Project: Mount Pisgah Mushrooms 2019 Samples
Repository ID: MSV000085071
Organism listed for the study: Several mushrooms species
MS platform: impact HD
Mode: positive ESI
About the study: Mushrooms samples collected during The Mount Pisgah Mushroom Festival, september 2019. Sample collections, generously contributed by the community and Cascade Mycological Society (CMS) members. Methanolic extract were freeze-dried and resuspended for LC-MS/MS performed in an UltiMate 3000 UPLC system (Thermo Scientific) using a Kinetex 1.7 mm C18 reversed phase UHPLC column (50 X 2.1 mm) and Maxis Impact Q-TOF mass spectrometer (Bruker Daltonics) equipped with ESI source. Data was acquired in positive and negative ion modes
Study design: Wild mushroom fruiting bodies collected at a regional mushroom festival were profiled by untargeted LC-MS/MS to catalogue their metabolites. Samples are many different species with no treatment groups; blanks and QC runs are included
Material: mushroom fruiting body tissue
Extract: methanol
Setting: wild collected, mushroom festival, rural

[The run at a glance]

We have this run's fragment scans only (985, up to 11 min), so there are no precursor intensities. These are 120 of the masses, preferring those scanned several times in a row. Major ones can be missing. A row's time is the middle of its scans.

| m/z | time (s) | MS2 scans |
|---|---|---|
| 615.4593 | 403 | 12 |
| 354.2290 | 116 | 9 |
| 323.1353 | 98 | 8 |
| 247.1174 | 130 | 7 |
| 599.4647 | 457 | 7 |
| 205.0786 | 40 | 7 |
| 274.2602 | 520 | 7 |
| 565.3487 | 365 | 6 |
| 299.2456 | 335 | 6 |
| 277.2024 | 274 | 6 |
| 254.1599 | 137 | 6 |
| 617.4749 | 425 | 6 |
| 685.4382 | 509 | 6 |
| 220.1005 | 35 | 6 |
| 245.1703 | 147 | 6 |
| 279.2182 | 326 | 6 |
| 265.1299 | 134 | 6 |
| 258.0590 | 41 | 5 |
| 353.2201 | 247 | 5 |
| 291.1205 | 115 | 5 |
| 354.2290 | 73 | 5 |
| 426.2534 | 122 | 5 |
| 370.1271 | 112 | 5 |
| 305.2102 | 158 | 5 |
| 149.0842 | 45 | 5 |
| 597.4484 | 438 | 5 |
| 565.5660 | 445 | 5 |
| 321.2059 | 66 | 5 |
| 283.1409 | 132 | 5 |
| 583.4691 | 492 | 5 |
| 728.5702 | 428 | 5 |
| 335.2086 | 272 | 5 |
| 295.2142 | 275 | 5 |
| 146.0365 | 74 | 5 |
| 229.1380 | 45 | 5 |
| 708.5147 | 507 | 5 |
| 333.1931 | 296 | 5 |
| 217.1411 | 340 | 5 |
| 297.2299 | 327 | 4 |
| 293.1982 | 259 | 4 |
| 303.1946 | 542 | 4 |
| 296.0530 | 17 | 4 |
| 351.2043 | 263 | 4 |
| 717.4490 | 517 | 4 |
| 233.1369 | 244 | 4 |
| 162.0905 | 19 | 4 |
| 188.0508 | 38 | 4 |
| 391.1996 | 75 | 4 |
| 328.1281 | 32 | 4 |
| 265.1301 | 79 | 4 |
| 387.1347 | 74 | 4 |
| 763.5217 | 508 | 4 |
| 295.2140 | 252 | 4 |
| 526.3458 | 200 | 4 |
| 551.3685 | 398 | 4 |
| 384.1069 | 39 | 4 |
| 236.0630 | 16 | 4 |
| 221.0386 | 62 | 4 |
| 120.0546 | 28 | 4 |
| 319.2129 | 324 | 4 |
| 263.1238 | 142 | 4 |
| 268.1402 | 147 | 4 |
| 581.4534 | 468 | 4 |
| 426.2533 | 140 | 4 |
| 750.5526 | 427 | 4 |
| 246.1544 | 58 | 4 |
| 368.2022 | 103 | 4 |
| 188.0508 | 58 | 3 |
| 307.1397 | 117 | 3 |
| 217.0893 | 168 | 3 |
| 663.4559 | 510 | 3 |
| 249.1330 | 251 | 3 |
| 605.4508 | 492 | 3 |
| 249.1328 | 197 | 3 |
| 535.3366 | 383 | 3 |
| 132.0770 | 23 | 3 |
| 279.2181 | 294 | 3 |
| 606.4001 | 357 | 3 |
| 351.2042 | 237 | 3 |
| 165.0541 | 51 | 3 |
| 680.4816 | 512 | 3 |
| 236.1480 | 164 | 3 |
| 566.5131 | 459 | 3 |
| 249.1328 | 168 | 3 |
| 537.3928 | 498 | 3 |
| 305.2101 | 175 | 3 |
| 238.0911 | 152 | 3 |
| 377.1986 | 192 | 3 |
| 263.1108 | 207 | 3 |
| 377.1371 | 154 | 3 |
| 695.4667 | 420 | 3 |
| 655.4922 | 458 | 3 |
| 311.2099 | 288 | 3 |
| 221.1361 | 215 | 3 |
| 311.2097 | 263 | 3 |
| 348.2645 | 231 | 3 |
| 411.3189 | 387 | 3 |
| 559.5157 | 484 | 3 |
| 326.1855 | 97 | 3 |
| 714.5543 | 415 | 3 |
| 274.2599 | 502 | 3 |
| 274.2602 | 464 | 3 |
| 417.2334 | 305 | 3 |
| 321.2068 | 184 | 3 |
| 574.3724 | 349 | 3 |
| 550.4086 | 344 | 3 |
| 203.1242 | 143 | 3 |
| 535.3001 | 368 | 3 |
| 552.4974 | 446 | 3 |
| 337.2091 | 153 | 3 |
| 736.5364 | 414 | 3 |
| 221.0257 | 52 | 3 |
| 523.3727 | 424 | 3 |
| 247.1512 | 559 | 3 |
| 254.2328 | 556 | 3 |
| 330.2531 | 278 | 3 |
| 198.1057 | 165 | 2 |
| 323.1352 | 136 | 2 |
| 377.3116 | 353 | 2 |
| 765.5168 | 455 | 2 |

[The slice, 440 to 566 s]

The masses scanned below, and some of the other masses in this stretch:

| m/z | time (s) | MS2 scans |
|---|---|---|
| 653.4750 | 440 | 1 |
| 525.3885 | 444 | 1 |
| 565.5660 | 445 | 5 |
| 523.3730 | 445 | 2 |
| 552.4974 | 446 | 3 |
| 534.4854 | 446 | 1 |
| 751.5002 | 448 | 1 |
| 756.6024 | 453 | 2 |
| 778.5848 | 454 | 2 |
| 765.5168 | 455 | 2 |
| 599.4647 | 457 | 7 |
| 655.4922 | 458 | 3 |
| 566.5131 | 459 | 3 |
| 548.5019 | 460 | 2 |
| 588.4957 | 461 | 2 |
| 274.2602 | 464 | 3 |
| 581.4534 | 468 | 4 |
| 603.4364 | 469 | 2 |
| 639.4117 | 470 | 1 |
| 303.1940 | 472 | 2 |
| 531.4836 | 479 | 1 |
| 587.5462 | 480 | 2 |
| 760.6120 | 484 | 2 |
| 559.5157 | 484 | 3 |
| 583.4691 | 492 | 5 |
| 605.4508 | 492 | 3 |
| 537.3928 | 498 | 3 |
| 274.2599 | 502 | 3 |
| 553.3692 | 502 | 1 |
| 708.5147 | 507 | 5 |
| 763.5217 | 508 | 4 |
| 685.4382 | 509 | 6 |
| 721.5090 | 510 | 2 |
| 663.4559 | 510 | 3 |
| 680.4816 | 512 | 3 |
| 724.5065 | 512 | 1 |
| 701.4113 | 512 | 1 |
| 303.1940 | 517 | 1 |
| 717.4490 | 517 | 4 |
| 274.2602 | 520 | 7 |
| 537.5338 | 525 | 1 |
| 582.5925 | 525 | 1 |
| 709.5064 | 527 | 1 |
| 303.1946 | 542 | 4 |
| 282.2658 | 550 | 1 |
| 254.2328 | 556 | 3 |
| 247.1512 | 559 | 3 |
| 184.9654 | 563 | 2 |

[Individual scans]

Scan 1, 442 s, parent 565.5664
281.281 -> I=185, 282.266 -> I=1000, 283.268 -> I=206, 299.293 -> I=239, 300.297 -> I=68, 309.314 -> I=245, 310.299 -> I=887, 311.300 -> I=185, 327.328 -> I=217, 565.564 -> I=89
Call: Candidate ion formulas, none certain: C36H73N2O2+, score 0.19. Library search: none.

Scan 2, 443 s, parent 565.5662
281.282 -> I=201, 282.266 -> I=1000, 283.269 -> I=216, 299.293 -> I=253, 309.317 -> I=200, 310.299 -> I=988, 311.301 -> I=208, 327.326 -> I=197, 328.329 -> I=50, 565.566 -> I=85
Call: Candidate ion formulas, none certain: C36H73N2O2+, score 0.32. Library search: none.

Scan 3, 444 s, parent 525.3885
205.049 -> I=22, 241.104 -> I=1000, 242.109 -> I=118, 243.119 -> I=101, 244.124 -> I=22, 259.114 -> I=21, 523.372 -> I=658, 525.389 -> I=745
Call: Candidate ion formulas, none certain: C33H53N2OS+, score 0.32. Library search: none.

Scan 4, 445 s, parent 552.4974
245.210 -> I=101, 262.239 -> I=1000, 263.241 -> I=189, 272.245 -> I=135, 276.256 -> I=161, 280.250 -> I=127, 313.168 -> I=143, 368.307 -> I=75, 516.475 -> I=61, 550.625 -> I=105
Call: Candidate ion formulas, none certain: C34H66NO4+, score 0.22. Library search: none.

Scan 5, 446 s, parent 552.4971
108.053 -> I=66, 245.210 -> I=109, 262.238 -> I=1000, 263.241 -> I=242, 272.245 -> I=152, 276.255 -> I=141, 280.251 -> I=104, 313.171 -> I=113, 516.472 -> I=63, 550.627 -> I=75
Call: Candidate ion formulas, none certain: C34H66NO4+, score 0.17. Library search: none.

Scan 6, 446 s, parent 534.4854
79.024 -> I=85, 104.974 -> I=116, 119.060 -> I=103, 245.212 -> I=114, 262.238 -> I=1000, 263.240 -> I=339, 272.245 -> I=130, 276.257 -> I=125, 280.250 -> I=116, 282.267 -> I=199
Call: Low-mass fragments fit 119.060 C7H7N2+. No formula scored well. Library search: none.

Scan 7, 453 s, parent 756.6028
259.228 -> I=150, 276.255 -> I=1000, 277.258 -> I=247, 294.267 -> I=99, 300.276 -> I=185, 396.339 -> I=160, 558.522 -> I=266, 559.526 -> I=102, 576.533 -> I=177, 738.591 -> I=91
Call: Best ion formula, uncertain: C43H82NO9+. This scan alone may not settle the call.

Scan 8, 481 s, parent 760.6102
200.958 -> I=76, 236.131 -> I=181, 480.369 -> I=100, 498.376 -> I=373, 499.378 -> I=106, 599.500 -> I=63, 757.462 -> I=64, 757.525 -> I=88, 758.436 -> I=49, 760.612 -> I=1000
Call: Best ion formula, uncertain: C46H82NO7+.

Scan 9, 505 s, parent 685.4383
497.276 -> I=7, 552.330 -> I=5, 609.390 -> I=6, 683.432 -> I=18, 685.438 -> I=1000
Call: Best ion formula, uncertain: C42H63NaO4P+. Another ion of the same compound would help confirm this.

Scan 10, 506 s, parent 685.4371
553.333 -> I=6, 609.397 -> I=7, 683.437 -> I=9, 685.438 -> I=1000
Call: Best ion formula, uncertain: C42H63NaO4P+. Another ion of the same compound would help confirm this.

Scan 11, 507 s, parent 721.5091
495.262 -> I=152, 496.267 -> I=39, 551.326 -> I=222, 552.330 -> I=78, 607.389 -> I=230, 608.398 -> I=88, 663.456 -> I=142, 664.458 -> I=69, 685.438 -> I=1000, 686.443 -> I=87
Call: Best ion formula, uncertain: C44H70N2O4P+. Another ion of the same compound would help confirm this. Much of the strong signal is not assigned to this ion.

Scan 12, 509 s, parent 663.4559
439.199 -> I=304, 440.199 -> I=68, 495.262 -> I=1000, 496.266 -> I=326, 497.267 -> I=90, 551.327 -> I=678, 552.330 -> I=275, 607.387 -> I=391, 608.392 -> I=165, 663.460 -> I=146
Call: Best ion formula, uncertain: C42H64O4P+. Another ion of the same compound would help confirm this.

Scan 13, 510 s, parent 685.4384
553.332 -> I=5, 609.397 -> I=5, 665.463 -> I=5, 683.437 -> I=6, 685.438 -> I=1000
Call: Best ion formula, uncertain: C42H63NaO4P+. Another ion of the same compound would help confirm this.

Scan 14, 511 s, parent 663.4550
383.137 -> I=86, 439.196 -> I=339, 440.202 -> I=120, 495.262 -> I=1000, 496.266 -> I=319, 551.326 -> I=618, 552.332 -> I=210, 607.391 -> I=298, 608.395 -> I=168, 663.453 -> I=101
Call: Best ion formula, uncertain: C42H64O4P+. Another ion of the same compound would help confirm this.

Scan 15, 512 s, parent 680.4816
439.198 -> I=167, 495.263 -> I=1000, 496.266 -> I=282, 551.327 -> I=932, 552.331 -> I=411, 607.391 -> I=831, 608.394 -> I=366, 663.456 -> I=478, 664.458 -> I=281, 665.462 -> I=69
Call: Best ion formula, uncertain: C42H67NO4P+. (p = 0.86). Likely class: Organic phosphoric acids and derivatives.
Fragment ions: 664.458: C42H65O4P+•; 663.456: C42H64O4P+; 607.391: C38H56O4P+; 551.327: C34H48O4P+

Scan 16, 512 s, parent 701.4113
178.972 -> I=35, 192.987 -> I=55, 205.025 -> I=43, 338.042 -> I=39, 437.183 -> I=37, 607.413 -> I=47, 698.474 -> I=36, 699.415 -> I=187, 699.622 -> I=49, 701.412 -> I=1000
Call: Best ion formula, uncertain: C42H63KO4P+. Another ion of the same compound would help confirm this.

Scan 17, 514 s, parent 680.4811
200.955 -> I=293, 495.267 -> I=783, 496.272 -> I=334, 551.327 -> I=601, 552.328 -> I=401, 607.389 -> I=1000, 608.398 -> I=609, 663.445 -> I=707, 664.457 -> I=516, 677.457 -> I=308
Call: [M+NH4]+ of C42H63O4P, probably Tris(2,4-di-tert-butylphenyl)phosphate, CC(C)(C)c1ccc(OP(=O)(Oc2ccc(C(C)(C)C)cc2C(C)(C)C)Oc2ccc(C(C)(C)C)cc2C(C)(C)C)c(C(C)(C)C)c1.

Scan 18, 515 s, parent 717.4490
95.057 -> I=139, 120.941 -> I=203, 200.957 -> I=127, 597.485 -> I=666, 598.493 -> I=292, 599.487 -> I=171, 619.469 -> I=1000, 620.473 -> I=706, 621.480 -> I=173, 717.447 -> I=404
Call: Probably PA 36:5, C39H67O8P, as [M+Na]+. (p = 0.80).
Fragment ions: 717.447: precursor; 619.469: C39H64NaO4+; 598.493: C37H67NaO4+•; 597.485: C37H66NaO4+; 200.957: C4H3NaO6P+

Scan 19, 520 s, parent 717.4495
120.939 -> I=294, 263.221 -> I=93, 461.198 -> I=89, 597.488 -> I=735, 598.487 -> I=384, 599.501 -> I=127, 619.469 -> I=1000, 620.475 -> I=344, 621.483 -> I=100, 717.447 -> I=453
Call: Probably PA 36:5, C39H67O8P, as [M+Na]+. (p = 0.80).
Fragment ions: 717.447: precursor; 621.483: C39H66NaO4+; 620.475: C39H65NaO4+•; 619.469: C39H64NaO4+; 597.488: C37H66NaO4+; 263.221: C14H31O4+

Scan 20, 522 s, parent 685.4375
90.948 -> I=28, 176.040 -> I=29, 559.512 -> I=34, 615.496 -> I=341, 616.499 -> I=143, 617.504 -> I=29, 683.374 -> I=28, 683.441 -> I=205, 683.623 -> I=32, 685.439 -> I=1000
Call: Elutes with scan 17, and the two masses fit one molecule, C42H63O4P, as [M+NH4]+ there and [M+Na]+ here. That would make the ion C42H63NaO4P+.

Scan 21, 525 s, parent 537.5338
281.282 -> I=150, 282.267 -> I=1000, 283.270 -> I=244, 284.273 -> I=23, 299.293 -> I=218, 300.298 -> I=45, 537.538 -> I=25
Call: Candidate ion formulas, none certain: C34H69N2O2+, score 0.25. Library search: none.

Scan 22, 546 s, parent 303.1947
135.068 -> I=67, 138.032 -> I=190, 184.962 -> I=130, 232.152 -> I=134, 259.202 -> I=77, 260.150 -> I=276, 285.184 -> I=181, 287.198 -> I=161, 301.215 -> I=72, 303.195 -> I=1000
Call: Losses from the precursor: H2O to 285.184. No formula scored well. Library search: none.

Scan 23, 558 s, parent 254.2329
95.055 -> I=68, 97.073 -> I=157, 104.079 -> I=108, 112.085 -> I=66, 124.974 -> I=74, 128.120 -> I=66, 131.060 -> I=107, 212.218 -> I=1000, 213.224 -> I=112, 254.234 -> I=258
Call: No formula scored well. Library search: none.

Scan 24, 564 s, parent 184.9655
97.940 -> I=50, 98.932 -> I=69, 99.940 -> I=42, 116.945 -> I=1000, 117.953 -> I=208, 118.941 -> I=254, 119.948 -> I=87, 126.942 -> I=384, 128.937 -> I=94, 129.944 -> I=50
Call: Likely inorganic or metal-containing ion. (p = 0.80)

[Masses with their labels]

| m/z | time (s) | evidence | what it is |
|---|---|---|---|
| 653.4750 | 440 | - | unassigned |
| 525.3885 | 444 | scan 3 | unassigned |
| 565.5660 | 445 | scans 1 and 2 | unassigned |
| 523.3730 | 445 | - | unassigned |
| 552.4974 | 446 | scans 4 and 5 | unassigned |
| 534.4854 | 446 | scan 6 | unassigned |
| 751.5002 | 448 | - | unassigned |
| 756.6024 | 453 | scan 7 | tentatively C43H82NO9+ |
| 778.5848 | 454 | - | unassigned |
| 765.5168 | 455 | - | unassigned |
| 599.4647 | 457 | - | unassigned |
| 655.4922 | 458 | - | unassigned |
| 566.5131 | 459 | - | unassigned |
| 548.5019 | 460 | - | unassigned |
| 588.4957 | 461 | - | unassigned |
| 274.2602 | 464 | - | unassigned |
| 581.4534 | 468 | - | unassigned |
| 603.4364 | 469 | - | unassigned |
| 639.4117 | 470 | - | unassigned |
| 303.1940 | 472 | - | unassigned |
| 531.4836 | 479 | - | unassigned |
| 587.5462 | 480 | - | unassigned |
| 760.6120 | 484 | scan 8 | tentatively C46H82NO7+ |
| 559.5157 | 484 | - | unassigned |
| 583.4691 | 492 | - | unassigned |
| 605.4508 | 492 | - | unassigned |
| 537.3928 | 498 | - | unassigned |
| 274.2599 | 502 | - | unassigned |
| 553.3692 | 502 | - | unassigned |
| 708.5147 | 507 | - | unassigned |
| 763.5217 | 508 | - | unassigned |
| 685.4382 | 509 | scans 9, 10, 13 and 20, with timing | probably [M+Na]+ of the molecule that gives 680.4816 (likely Tris(2,4-di-tert-butylphenyl)phosphate), usually a lab contaminant |
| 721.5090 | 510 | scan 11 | tentatively C44H70N2O4P+ (the spectrum may be mixed) |
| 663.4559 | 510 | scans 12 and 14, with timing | probably [M+H]+ of the molecule that gives 680.4816 (likely Tris(2,4-di-tert-butylphenyl)phosphate), usually a lab contaminant |
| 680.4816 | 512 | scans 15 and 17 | likely Tris(2,4-di-tert-butylphenyl)phosphate, C42H63O4P [M+NH4]+, usually a lab contaminant |
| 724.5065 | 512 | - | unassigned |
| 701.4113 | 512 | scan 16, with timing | probably [M+K]+ of the molecule that gives 680.4816 (likely Tris(2,4-di-tert-butylphenyl)phosphate), usually a lab contaminant |
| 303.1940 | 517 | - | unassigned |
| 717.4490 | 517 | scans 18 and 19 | likely PA 36:5, C39H67O8P [M+Na]+ |
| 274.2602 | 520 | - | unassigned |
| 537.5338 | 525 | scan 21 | unassigned |
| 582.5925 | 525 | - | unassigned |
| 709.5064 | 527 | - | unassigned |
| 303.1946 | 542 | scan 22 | unassigned |
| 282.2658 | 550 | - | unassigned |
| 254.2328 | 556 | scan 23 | unassigned |
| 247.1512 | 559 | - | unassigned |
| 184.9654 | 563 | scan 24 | probably an inorganic or metal-containing ion |

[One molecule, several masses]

- At 512 s, 4 masses probably come from one molecule, likely Tris(2,4-di-tert-butylphenyl)phosphate (C42H63O4P), usually a lab contaminant: 680.4816 [M+NH4]+, 663.4559 [M+H]+, 685.4382 [M+Na]+ and 701.4113 [M+K]+.